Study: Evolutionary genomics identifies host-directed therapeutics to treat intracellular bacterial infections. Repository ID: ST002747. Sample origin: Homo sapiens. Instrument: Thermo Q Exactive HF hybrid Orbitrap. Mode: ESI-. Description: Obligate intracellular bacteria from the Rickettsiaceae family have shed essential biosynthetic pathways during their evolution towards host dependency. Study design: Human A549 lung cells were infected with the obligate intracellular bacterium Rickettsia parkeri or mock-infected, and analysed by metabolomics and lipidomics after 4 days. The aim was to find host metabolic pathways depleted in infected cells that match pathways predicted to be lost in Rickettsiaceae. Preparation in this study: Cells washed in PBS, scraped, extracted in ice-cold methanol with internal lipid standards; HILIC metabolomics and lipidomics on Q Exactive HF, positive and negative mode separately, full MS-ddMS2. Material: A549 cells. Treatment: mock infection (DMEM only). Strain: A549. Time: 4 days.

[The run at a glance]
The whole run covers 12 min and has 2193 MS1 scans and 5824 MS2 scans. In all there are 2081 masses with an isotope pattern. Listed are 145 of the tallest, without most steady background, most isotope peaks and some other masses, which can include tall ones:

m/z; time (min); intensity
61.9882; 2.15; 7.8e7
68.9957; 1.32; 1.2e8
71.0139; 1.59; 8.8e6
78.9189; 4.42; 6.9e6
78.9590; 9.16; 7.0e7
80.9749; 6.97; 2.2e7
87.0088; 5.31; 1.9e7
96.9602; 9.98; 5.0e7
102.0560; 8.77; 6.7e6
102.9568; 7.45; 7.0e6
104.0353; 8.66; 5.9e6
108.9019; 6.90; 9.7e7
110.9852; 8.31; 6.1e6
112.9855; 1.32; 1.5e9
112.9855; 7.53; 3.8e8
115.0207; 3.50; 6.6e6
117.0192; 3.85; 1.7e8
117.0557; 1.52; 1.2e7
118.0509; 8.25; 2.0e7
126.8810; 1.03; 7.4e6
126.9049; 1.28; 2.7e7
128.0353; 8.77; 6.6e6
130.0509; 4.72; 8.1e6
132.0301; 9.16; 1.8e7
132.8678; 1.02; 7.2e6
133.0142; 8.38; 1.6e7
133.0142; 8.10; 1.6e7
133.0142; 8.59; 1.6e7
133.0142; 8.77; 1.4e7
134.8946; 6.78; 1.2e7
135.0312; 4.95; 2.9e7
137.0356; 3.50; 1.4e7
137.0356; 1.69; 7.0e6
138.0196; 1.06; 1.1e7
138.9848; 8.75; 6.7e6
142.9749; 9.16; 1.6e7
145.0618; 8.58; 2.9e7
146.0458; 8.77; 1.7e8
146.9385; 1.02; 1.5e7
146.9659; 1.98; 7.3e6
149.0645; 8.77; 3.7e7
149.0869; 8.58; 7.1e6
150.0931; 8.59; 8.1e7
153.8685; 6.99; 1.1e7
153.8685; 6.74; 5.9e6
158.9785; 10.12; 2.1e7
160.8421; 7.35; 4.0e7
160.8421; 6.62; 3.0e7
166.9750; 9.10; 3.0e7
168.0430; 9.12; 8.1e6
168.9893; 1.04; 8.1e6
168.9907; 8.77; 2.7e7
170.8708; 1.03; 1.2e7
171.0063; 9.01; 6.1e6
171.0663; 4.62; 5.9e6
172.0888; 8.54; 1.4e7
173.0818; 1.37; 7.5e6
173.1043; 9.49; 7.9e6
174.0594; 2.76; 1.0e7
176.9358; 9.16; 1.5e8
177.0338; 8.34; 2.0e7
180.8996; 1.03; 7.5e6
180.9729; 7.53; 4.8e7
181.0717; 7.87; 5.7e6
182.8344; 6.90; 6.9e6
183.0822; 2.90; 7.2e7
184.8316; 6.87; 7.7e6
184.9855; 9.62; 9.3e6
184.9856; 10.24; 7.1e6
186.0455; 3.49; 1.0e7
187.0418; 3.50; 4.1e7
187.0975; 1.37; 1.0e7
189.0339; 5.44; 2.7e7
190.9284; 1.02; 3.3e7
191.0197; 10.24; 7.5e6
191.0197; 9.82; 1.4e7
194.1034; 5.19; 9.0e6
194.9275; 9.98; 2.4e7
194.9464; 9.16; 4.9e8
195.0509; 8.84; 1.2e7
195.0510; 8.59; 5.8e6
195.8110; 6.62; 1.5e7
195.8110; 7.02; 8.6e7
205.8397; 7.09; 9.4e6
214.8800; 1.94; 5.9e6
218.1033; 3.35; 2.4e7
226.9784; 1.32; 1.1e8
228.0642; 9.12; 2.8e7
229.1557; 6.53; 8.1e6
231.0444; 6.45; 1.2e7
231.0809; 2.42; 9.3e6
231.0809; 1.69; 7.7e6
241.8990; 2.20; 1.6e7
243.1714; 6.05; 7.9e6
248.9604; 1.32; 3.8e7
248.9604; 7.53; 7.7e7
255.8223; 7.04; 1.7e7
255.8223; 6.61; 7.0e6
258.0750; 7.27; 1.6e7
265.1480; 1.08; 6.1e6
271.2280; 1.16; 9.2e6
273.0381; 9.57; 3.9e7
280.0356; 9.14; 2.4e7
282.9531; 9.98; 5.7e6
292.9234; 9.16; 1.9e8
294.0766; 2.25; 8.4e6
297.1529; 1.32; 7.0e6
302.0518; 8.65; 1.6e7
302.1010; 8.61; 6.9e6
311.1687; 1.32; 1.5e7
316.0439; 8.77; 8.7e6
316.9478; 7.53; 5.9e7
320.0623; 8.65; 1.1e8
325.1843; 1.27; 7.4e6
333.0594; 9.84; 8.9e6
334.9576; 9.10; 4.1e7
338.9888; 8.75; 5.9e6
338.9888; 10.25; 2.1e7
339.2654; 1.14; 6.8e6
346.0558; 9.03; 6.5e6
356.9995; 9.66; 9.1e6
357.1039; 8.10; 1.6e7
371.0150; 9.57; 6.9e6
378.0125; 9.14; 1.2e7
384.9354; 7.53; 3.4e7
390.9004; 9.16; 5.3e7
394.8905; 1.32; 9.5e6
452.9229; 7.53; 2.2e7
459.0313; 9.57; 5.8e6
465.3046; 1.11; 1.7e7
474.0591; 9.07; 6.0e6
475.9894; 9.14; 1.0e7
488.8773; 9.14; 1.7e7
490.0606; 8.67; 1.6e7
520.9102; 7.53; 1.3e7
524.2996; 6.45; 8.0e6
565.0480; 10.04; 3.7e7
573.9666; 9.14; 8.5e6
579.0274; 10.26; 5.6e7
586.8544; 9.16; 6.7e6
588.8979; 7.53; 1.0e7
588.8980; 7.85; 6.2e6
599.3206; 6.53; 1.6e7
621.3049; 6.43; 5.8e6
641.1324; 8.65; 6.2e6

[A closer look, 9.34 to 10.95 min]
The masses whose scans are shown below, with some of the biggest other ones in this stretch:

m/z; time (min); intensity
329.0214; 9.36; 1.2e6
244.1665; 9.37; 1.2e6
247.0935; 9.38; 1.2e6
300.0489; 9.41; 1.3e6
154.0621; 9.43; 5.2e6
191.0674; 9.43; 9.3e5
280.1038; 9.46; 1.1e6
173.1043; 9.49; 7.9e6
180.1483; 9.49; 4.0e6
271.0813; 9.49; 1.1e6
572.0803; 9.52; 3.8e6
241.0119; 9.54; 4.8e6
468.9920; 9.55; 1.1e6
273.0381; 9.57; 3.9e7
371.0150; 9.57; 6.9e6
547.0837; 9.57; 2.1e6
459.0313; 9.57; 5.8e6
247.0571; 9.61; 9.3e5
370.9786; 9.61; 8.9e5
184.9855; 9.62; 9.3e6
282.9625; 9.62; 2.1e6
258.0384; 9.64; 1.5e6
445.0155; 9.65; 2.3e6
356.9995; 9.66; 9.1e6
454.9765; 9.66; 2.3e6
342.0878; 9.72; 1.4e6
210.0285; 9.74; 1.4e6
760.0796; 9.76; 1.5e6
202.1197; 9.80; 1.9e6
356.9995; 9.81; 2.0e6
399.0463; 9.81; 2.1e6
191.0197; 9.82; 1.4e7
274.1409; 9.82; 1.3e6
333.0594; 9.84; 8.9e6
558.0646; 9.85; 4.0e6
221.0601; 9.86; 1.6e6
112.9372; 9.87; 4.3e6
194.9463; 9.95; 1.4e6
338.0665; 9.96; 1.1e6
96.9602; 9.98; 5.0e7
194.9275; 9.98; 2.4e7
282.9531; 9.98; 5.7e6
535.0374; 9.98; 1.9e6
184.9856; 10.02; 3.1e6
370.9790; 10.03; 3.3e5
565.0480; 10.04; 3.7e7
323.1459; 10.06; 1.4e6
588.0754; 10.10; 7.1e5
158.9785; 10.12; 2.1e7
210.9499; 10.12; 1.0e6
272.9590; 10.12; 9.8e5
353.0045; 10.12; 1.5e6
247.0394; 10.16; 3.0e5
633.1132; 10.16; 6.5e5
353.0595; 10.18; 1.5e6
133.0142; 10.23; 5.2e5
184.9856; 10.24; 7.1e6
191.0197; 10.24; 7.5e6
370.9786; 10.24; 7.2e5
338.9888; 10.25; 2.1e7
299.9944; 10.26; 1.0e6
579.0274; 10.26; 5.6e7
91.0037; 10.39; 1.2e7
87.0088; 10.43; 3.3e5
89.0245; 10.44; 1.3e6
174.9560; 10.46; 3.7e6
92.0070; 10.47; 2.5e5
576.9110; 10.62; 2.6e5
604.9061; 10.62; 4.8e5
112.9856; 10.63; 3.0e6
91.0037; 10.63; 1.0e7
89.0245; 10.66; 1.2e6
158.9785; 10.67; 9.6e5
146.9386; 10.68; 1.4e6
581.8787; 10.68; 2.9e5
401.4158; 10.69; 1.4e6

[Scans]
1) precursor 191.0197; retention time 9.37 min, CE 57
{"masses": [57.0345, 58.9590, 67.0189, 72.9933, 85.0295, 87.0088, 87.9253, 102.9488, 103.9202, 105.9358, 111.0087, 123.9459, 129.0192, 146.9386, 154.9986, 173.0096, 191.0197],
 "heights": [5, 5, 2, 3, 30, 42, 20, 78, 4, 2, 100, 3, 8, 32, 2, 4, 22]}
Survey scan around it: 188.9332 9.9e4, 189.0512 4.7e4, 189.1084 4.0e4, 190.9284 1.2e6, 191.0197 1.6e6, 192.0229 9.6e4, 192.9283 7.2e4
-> Citric acid, C6H8O7, [M-H]-, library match (level 2). SMILES O=C(O)CC(O)(CC(=O)O)C(=O)O.
Assigned peaks:
  57.0345: C3H5O-
  85.0295: C4H5O2-
  87.0088: C3H3O3-
  111.0087: C5H3O3-
  129.0192: C5H5O4-
  173.0096: C6H5O6-
  191.0197: precursor

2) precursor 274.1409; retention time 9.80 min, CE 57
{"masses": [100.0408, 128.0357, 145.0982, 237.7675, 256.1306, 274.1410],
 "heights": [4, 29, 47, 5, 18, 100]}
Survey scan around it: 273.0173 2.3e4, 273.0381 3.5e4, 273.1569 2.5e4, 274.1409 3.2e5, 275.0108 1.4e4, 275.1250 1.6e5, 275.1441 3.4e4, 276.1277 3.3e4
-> Tentative composition C11H20N3O5-. Estimated probability 0.80.
Assigned peaks:
  100.0408: C4H6NO2-
  128.0357: C5H6NO3-
  145.0982: C6H13N2O2-
  256.1306: C11H18N3O4-
  274.1410: precursor

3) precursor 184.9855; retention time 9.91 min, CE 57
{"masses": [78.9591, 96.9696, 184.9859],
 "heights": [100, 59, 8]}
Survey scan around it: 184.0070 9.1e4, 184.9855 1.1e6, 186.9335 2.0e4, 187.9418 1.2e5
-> [M-H]- of C3H7O7P; best candidate, uncertain: 3-phosphoglyceric acid, O=C(O)C(O)COP(=O)(O)O. Estimated probability 0.59.
Possible structures for C3H7O7P [M-H]- (probability):
  59% 3-phosphoglyceric acid, O=C(O)C(O)COP(=O)(O)O
  22% 2-phosphoglyceric acid, O=C(O)C(CO)OP(=O)(O)O
  3% phosphono 2,3-dihydroxypropanoate, O=C(OP(=O)(O)O)C(O)CO
  16% not listed
Assigned peaks:
  78.9591: O3P-
  96.9696: H2O4P-
  184.9859: precursor

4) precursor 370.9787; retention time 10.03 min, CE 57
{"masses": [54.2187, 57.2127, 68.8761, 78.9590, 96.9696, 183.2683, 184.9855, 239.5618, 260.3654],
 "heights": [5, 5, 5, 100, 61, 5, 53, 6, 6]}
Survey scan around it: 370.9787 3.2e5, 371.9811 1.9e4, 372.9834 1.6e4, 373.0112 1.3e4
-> Elutes with scan 3, and the two masses fit one molecule, C3H7O7P, as [M-H]- there and [2M-H]- here. So this ion is probably C6H13O14P2-.
Assigned peaks:
  78.9590: O3P-
  96.9696: H2O4P-
  184.9855: C3H6O7P-

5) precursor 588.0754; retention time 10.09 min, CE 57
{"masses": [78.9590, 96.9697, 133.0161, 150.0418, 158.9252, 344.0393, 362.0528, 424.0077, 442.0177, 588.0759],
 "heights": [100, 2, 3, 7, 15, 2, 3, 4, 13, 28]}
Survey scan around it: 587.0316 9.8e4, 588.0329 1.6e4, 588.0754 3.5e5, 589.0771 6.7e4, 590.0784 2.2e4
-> Putatively GDP-L-fucose (C16H25N5O15P2, [M-H]-): CC1OC(OP(=O)(O)OP(=O)(O)OCC2OC(n3cnc4c(=O)nc(N)[nH]c43)C(O)C2O)C(O)C(O)C1O Isomers are not excluded.
Assigned peaks:
  78.9590: O3P-
  96.9697: H2O4P-
  150.0418: C5H4N5O-
  362.0528: C8H18N3O9P2-
  442.0177: C10H14N5O11P2-
  588.0759: precursor

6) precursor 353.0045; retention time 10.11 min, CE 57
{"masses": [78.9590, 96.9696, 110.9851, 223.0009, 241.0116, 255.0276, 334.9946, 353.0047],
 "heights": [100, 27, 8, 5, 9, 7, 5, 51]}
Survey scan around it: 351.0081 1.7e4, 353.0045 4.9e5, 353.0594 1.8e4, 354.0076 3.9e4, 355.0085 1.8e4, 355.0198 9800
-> Ion C7H15O12P2-, likely [M-H]- of C7H16O12P2; structure open. Estimated probability 0.98.
Possible structures for C7H16O12P2 [M-H]- (probability):
  7% COP(=O)(O)OC1C(O)C(O)C(O)C(O)C1OP(=O)(O)O (in silico)
  6% COC1C(O)C(O)C(OP(=O)(O)O)C(O)C1OP(=O)(O)O
  4% COP(=O)(O)OC1C(O)C(O)C(OP(=O)(O)O)C(O)C1O (in silico)
  3% COP(=O)(O)OC1C(O)C(O)C(O)C(OP(=O)(O)O)C1O (in silico)
  80% not listed
Assigned peaks:
  78.9590: O3P-
  96.9696: H2O4P-
  110.9851: CH4O4P-
  223.0009: C6H8O7P-
  241.0116: C6H10O8P-
  255.0276: C7H12O8P-
  334.9946: C7H13O11P2-
  353.0047: precursor

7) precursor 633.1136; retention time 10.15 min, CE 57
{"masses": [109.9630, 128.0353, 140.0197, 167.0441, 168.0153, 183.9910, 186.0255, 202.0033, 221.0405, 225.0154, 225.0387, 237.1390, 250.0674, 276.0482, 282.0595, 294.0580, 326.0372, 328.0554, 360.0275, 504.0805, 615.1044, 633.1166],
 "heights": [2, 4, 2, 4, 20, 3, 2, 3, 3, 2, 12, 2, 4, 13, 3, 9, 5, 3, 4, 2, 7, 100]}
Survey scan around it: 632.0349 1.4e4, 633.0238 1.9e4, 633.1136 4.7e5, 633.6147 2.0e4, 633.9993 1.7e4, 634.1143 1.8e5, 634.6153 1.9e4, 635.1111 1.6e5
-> C20H24F3N4O16- fits the precursor's mass; [M-H]- of C20H25F3N4O16. Structure not assigned.
Assigned peaks:
  128.0353: C5H6NO3-
  140.0197: C2H6NO6-
  167.0441: C5H6F3N2O-
  168.0153: C3H6NO7-
  186.0255: C3H8NO8-
  237.1390: C16H17N2-
  328.0554: C13H9F3N3O4-
  360.0275: C12H8F2N3O8-
  615.1044: C20H22F3N4O15-
  633.1166: precursor

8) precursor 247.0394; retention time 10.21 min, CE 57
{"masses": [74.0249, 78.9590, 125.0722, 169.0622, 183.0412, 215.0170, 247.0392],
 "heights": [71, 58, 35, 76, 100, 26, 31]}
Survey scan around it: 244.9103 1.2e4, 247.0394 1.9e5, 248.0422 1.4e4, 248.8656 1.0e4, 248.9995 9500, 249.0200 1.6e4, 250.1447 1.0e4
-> Ion C8H11N2O5S-, likely [M-H]- of C8H12N2O5S; structure open. Estimated probability 0.97. Class: Carboxylic acids and derivatives.
Possible structures for C8H12N2O5S [M-H]- (probability):
  13% O=C(O)CNC(=O)C1CSCC(C(=O)O)N1 (in silico)
  87% not listed
Assigned peaks:
  74.0249: C2H4NO2-
  125.0722: C6H9N2O-
  169.0622: C7H9N2O3-
  183.0412: C7H7N2O4-
  247.0392: precursor

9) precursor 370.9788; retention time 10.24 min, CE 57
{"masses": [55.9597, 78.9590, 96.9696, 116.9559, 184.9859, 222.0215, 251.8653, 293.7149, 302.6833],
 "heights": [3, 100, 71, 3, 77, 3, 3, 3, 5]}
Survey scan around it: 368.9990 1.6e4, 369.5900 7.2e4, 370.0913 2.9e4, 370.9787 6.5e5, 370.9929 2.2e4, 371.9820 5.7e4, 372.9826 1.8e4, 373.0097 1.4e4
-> The ion is C6H13O14P2-. Estimated probability 0.98.
Assigned peaks:
  78.9590: O3P-
  96.9696: H2O4P-
  184.9859: C3H6O7P-

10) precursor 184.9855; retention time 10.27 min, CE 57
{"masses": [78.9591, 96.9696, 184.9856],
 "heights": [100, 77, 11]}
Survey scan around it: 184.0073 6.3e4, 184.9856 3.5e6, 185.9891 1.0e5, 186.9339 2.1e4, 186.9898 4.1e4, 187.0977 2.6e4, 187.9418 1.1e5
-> [M-H]- of C3H7O7P; best candidate, uncertain: 3-phosphoglyceric acid, O=C(O)C(O)COP(=O)(O)O. Estimated probability 0.59.
Possible structures for C3H7O7P [M-H]- (probability):
  59% 3-phosphoglyceric acid, O=C(O)C(O)COP(=O)(O)O
  22% 2-phosphoglyceric acid, O=C(O)C(CO)OP(=O)(O)O
  3% phosphono 2,3-dihydroxypropanoate, O=C(OP(=O)(O)O)C(O)CO
  16% not listed
Assigned peaks:
  78.9591: O3P-
  96.9696: H2O4P-
  184.9856: precursor

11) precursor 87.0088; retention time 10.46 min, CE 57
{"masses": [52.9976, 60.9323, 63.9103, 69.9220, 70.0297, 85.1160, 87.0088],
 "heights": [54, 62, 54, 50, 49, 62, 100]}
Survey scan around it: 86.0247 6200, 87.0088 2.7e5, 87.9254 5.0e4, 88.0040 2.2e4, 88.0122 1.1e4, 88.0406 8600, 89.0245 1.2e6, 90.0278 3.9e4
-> Tentative composition C3H3O3-. Much of the strong signal is not assigned to this ion.

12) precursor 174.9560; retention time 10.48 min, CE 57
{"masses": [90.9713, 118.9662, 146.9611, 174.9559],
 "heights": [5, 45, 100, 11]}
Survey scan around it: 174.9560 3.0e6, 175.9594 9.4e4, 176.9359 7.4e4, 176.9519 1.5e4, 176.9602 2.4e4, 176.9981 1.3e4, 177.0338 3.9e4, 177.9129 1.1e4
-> Likely calcium adduct ion: CaC3H3O6-. Estimated probability 0.89.

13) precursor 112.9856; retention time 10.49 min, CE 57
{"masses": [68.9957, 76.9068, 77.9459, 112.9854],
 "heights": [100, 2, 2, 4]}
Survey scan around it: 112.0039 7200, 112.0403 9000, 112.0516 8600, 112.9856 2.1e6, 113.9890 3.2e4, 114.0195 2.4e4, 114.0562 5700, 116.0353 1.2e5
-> [M-H]- of C2HF3O2; best candidate, uncertain: Trifluoroacetic acid, O=C(O)C(F)(F)F. Estimated probability 0.53. Class: Carboxylic acids and derivatives.
Possible structures for C2HF3O2 [M-H]- (probability):
  53% Trifluoroacetic acid, O=C(O)C(F)(F)F
  9% 2,2-difluoro-2-hydroxyacetyl fluoride, O=C(F)C(O)(F)F
  4% difluoromethyl carbonofluoridate, O=C(F)OC(F)F
  34% not listed
Assigned peaks:
  68.9957: CF3-
  112.9854: precursor

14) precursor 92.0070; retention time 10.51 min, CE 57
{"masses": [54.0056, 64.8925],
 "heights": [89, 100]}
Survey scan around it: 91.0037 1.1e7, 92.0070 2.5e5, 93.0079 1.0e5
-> Tentative composition C2H3O4-. The selected precursor is its M+1 isotope peak.

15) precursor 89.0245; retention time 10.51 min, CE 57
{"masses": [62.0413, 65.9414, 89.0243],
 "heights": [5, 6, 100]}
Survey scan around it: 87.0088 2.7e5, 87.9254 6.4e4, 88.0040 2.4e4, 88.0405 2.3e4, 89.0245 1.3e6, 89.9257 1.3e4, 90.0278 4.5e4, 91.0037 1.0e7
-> The ion is C3H5O3-. A better scan would help confirm this.

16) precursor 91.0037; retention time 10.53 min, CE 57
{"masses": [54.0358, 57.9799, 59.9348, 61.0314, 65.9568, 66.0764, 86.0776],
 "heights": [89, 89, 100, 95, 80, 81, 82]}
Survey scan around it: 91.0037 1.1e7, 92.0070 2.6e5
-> Tentative composition C2H3O4-. A better scan would help confirm this. Much of the strong signal is not assigned to this ion.

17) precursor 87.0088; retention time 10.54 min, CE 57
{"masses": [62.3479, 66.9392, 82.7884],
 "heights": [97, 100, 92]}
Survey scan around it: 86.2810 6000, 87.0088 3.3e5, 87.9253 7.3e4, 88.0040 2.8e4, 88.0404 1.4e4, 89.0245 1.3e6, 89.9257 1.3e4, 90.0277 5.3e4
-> Tentative composition C3H3O3-. A better scan would help confirm this. Much of the strong signal is not assigned to this ion.

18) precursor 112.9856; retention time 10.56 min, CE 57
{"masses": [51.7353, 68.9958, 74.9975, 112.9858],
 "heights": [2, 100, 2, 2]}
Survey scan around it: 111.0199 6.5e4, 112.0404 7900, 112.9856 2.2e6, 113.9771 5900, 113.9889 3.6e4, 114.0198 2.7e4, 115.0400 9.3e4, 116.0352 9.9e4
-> Ion C2F3O2-, likely [M-H]- of C2HF3O2; structure open. Estimated probability 0.91. Class: Carboxylic acids and derivatives. A better scan would help confirm this.
Possible structures for C2HF3O2 [M-H]- (probability):
  42% Trifluoroacetic acid, O=C(O)C(F)(F)F
  7% 2,2-difluoro-2-hydroxyacetyl fluoride, O=C(F)C(O)(F)F
  4% fluoro 2,2-difluoroacetate, O=C(OF)C(F)F
  47% not listed
Assigned peaks:
  68.9958: CF3-
  112.9858: precursor

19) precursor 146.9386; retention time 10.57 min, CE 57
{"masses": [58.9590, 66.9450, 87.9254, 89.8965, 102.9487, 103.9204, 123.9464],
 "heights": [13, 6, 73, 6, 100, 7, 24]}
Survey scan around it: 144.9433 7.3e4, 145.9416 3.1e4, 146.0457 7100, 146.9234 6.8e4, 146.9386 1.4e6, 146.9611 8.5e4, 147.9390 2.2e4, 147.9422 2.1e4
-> Likely iron adduct ion: FeC2H3O4-. Estimated probability 0.96.

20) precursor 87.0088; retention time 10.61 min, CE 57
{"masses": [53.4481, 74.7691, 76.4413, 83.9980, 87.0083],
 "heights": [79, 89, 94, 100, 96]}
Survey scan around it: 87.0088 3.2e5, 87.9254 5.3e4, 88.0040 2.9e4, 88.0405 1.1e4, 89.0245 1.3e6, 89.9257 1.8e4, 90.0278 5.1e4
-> Tentative composition C3H3O3-. A better scan would help confirm this. Much of the strong signal is not assigned to this ion.

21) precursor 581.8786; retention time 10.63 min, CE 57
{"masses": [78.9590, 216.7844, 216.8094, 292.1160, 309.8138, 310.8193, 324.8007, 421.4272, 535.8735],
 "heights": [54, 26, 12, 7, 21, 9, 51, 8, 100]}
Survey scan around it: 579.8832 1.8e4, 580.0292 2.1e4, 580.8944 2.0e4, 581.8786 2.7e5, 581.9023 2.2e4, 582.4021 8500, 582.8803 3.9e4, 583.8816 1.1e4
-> Reads as inorganic or metal-containing ion. Estimated probability 0.80.

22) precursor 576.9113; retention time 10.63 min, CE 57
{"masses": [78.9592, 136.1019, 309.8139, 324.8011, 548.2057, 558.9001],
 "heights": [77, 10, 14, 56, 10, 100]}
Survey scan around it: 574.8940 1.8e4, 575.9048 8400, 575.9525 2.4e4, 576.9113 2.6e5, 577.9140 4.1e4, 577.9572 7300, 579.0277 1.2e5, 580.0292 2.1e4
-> Reads as inorganic or metal-containing ion. Estimated probability 0.80.

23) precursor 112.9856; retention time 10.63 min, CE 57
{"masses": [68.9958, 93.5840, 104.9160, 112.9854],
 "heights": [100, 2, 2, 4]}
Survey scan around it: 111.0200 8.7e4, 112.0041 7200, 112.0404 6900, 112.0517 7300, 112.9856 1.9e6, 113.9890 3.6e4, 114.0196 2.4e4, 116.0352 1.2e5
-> [M-H]- of C2HF3O2, probably Trifluoroacetic acid, O=C(O)C(F)(F)F. A better scan would help confirm this. Estimated probability 0.77.
Possible structures for C2HF3O2 [M-H]- (probability):
  77% Trifluoroacetic acid, O=C(O)C(F)(F)F
  23% not listed
Assigned peaks:
  68.9958: CF3-
  112.9854: precursor

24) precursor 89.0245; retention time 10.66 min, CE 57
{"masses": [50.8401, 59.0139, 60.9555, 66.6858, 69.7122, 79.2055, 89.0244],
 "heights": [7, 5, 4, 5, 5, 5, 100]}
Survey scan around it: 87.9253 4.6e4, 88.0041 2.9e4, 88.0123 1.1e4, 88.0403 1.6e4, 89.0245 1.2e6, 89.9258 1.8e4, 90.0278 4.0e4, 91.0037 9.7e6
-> The ion is C3H5O3-. A better scan would help confirm this.

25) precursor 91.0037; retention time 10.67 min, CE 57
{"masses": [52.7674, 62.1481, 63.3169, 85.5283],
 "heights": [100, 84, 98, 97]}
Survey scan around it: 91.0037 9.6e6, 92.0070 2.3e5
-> Tentative composition C2H3O4-. A better scan would help confirm this. Much of the strong signal is not assigned to this ion.

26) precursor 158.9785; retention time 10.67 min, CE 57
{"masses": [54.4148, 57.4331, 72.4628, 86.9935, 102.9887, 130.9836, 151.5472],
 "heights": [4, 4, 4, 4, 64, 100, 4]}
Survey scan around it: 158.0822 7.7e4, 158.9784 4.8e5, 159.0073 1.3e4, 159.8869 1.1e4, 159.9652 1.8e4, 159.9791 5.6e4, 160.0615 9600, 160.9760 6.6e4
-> Likely magnesium adduct ion: MgC3H3O6-. Estimated probability 0.86.

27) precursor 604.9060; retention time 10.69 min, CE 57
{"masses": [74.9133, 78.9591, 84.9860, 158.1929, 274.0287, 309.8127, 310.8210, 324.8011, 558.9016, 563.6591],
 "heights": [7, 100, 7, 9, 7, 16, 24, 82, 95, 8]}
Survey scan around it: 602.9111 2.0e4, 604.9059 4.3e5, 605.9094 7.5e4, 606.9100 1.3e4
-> Reads as inorganic or metal-containing ion. Estimated probability 0.80.

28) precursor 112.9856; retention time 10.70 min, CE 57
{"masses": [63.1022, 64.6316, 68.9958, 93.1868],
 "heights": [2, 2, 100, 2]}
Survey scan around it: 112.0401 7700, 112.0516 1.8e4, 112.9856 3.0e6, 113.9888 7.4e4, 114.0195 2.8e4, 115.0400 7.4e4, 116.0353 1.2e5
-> [M-H]- of C2HF3O2; best candidate, uncertain: Trifluoroacetic acid, O=C(O)C(F)(F)F. Estimated probability 0.54. Class: Carboxylic acids and derivatives. A better scan would help confirm this.
Possible structures for C2HF3O2 [M-H]- (probability):
  54% Trifluoroacetic acid, O=C(O)C(F)(F)F
  9% 2,2-difluoro-2-hydroxyacetyl fluoride, O=C(F)C(O)(F)F
  5% difluoromethyl carbonofluoridate, O=C(F)OC(F)F
  32% not listed
Assigned peaks:
  68.9958: CF3-

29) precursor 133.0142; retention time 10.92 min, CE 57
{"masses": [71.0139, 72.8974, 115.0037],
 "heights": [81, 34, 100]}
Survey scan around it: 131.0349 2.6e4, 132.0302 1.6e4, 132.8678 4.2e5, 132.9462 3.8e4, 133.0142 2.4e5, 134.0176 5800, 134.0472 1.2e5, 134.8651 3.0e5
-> The ion is C4H5O5-. Estimated probability 1.00.
Assigned peaks:
  71.0139: C3H3O2-
  115.0037: C4H3O4-

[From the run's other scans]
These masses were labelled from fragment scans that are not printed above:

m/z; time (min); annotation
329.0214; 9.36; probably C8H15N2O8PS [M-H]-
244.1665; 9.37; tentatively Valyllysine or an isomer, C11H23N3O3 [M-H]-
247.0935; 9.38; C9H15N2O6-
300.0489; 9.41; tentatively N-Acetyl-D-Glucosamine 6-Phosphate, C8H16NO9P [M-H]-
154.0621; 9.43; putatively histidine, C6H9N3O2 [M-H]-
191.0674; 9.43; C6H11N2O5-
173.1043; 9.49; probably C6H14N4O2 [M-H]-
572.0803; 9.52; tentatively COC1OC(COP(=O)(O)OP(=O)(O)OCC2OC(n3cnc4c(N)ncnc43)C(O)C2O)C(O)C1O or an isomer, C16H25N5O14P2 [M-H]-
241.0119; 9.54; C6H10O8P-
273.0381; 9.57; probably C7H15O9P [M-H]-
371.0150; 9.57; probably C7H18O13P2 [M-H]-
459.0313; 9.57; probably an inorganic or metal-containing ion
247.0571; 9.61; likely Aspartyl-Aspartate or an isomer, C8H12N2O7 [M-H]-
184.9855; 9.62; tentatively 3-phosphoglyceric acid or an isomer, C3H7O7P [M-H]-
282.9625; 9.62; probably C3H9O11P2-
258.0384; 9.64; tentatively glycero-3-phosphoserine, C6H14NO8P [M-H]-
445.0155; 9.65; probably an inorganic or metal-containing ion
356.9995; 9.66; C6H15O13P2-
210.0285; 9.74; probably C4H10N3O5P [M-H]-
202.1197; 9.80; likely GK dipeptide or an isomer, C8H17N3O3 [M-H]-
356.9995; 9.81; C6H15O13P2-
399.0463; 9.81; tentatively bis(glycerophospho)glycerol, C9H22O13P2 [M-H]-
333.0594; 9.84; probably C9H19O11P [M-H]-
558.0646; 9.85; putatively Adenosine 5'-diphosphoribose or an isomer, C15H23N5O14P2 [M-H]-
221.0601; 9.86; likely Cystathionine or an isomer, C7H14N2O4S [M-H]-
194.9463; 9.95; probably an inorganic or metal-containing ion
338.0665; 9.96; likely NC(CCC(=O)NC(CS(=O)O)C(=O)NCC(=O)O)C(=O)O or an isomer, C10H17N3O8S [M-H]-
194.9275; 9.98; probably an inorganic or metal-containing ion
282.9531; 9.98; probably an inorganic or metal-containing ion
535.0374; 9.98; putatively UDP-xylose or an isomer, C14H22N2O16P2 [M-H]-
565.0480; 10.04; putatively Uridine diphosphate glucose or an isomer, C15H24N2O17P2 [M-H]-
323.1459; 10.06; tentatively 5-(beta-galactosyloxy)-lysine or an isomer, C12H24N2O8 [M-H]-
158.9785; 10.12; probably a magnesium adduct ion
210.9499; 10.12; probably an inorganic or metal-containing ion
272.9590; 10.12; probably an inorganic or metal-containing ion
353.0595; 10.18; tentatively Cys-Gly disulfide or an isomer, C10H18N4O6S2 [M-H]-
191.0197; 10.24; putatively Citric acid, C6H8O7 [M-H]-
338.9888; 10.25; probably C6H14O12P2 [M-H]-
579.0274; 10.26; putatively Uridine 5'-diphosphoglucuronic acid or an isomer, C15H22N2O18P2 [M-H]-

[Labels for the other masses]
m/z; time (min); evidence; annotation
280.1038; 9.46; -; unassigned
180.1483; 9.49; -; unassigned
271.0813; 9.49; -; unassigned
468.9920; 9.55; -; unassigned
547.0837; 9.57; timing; probably [2M-H]- of the molecule that gives 273.0381 (C7H15O9P)
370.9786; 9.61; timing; probably [2M-H]- of the molecule that gives 184.9855 (tentatively 3-phosphoglyceric acid or an isomer)
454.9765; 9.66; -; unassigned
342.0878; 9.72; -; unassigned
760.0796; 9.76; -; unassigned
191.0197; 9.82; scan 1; putatively Citric acid, C6H8O7 [M-H]-
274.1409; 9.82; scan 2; tentatively C11H20N3O5-
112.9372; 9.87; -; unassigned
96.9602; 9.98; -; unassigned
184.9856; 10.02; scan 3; tentatively 3-phosphoglyceric acid, C3H7O7P [M-H]-
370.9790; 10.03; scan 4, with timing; probably [2M-H]- of the molecule that gives 184.9856 (tentatively 3-phosphoglyceric acid)
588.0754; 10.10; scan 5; putatively GDP-L-fucose or an isomer, C16H25N5O15P2 [M-H]-
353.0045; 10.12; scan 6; probably C7H16O12P2 [M-H]-
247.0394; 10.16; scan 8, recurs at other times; probably C8H12N2O5S [M-H]- (perhaps background, or a peak's tail)
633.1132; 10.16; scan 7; probably C20H25F3N4O16 [M-H]-
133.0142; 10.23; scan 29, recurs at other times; C4H5O5- (perhaps background, or a peak's tail)
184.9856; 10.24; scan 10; tentatively 3-phosphoglyceric acid, C3H7O7P [M-H]-
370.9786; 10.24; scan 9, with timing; probably [2M-H]- of the molecule that gives 184.9856 (tentatively 3-phosphoglyceric acid)
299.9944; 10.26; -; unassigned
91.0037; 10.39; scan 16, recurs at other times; tentatively C2H3O4- (the spectrum may be mixed) (perhaps background, or a peak's tail)
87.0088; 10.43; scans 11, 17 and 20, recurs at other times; tentatively C3H3O3- (the spectrum may be mixed) (perhaps background, or a peak's tail)
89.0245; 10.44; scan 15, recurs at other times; probably C3H5O3- (perhaps background, or a peak's tail)
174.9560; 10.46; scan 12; probably a calcium adduct ion
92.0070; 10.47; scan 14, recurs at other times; perhaps an isotope peak of C2H3O4- (perhaps background, or a peak's tail)
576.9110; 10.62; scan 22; probably an inorganic or metal-containing ion
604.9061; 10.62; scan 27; probably an inorganic or metal-containing ion
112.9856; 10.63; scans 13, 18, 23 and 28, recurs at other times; likely Trifluoroacetic acid, C2HF3O2 [M-H]-, usually a lab contaminant (perhaps background, or a peak's tail)
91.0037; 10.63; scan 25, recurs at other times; tentatively C2H3O4- (the spectrum may be mixed) (perhaps background, or a peak's tail)
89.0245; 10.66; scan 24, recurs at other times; probably C3H5O3- (perhaps background, or a peak's tail)
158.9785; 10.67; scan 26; probably a magnesium adduct ion
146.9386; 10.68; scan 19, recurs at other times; probably an iron adduct ion (perhaps background, or a peak's tail)
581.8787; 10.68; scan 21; probably an inorganic or metal-containing ion
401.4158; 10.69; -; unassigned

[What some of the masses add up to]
- At 9.57 min, 2 masses probably come from one molecule, C7H15O9P: 273.0381 [M-H]- and 547.0837 [2M-H]-.
- At 9.62 min, 2 masses probably come from one molecule, tentatively 3-phosphoglyceric acid or an isomer (C3H7O7P): 184.9855 [M-H]- and 370.9786 [2M-H]-.
- At 10.02 min, 2 masses probably come from one molecule, tentatively 3-phosphoglyceric acid (C3H7O7P): 184.9856 [M-H]- and 370.9790 [2M-H]-.
- At 10.24 min, 2 masses probably come from one molecule, tentatively 3-phosphoglyceric acid (C3H7O7P): 184.9856 [M-H]- and 370.9786 [2M-H]-.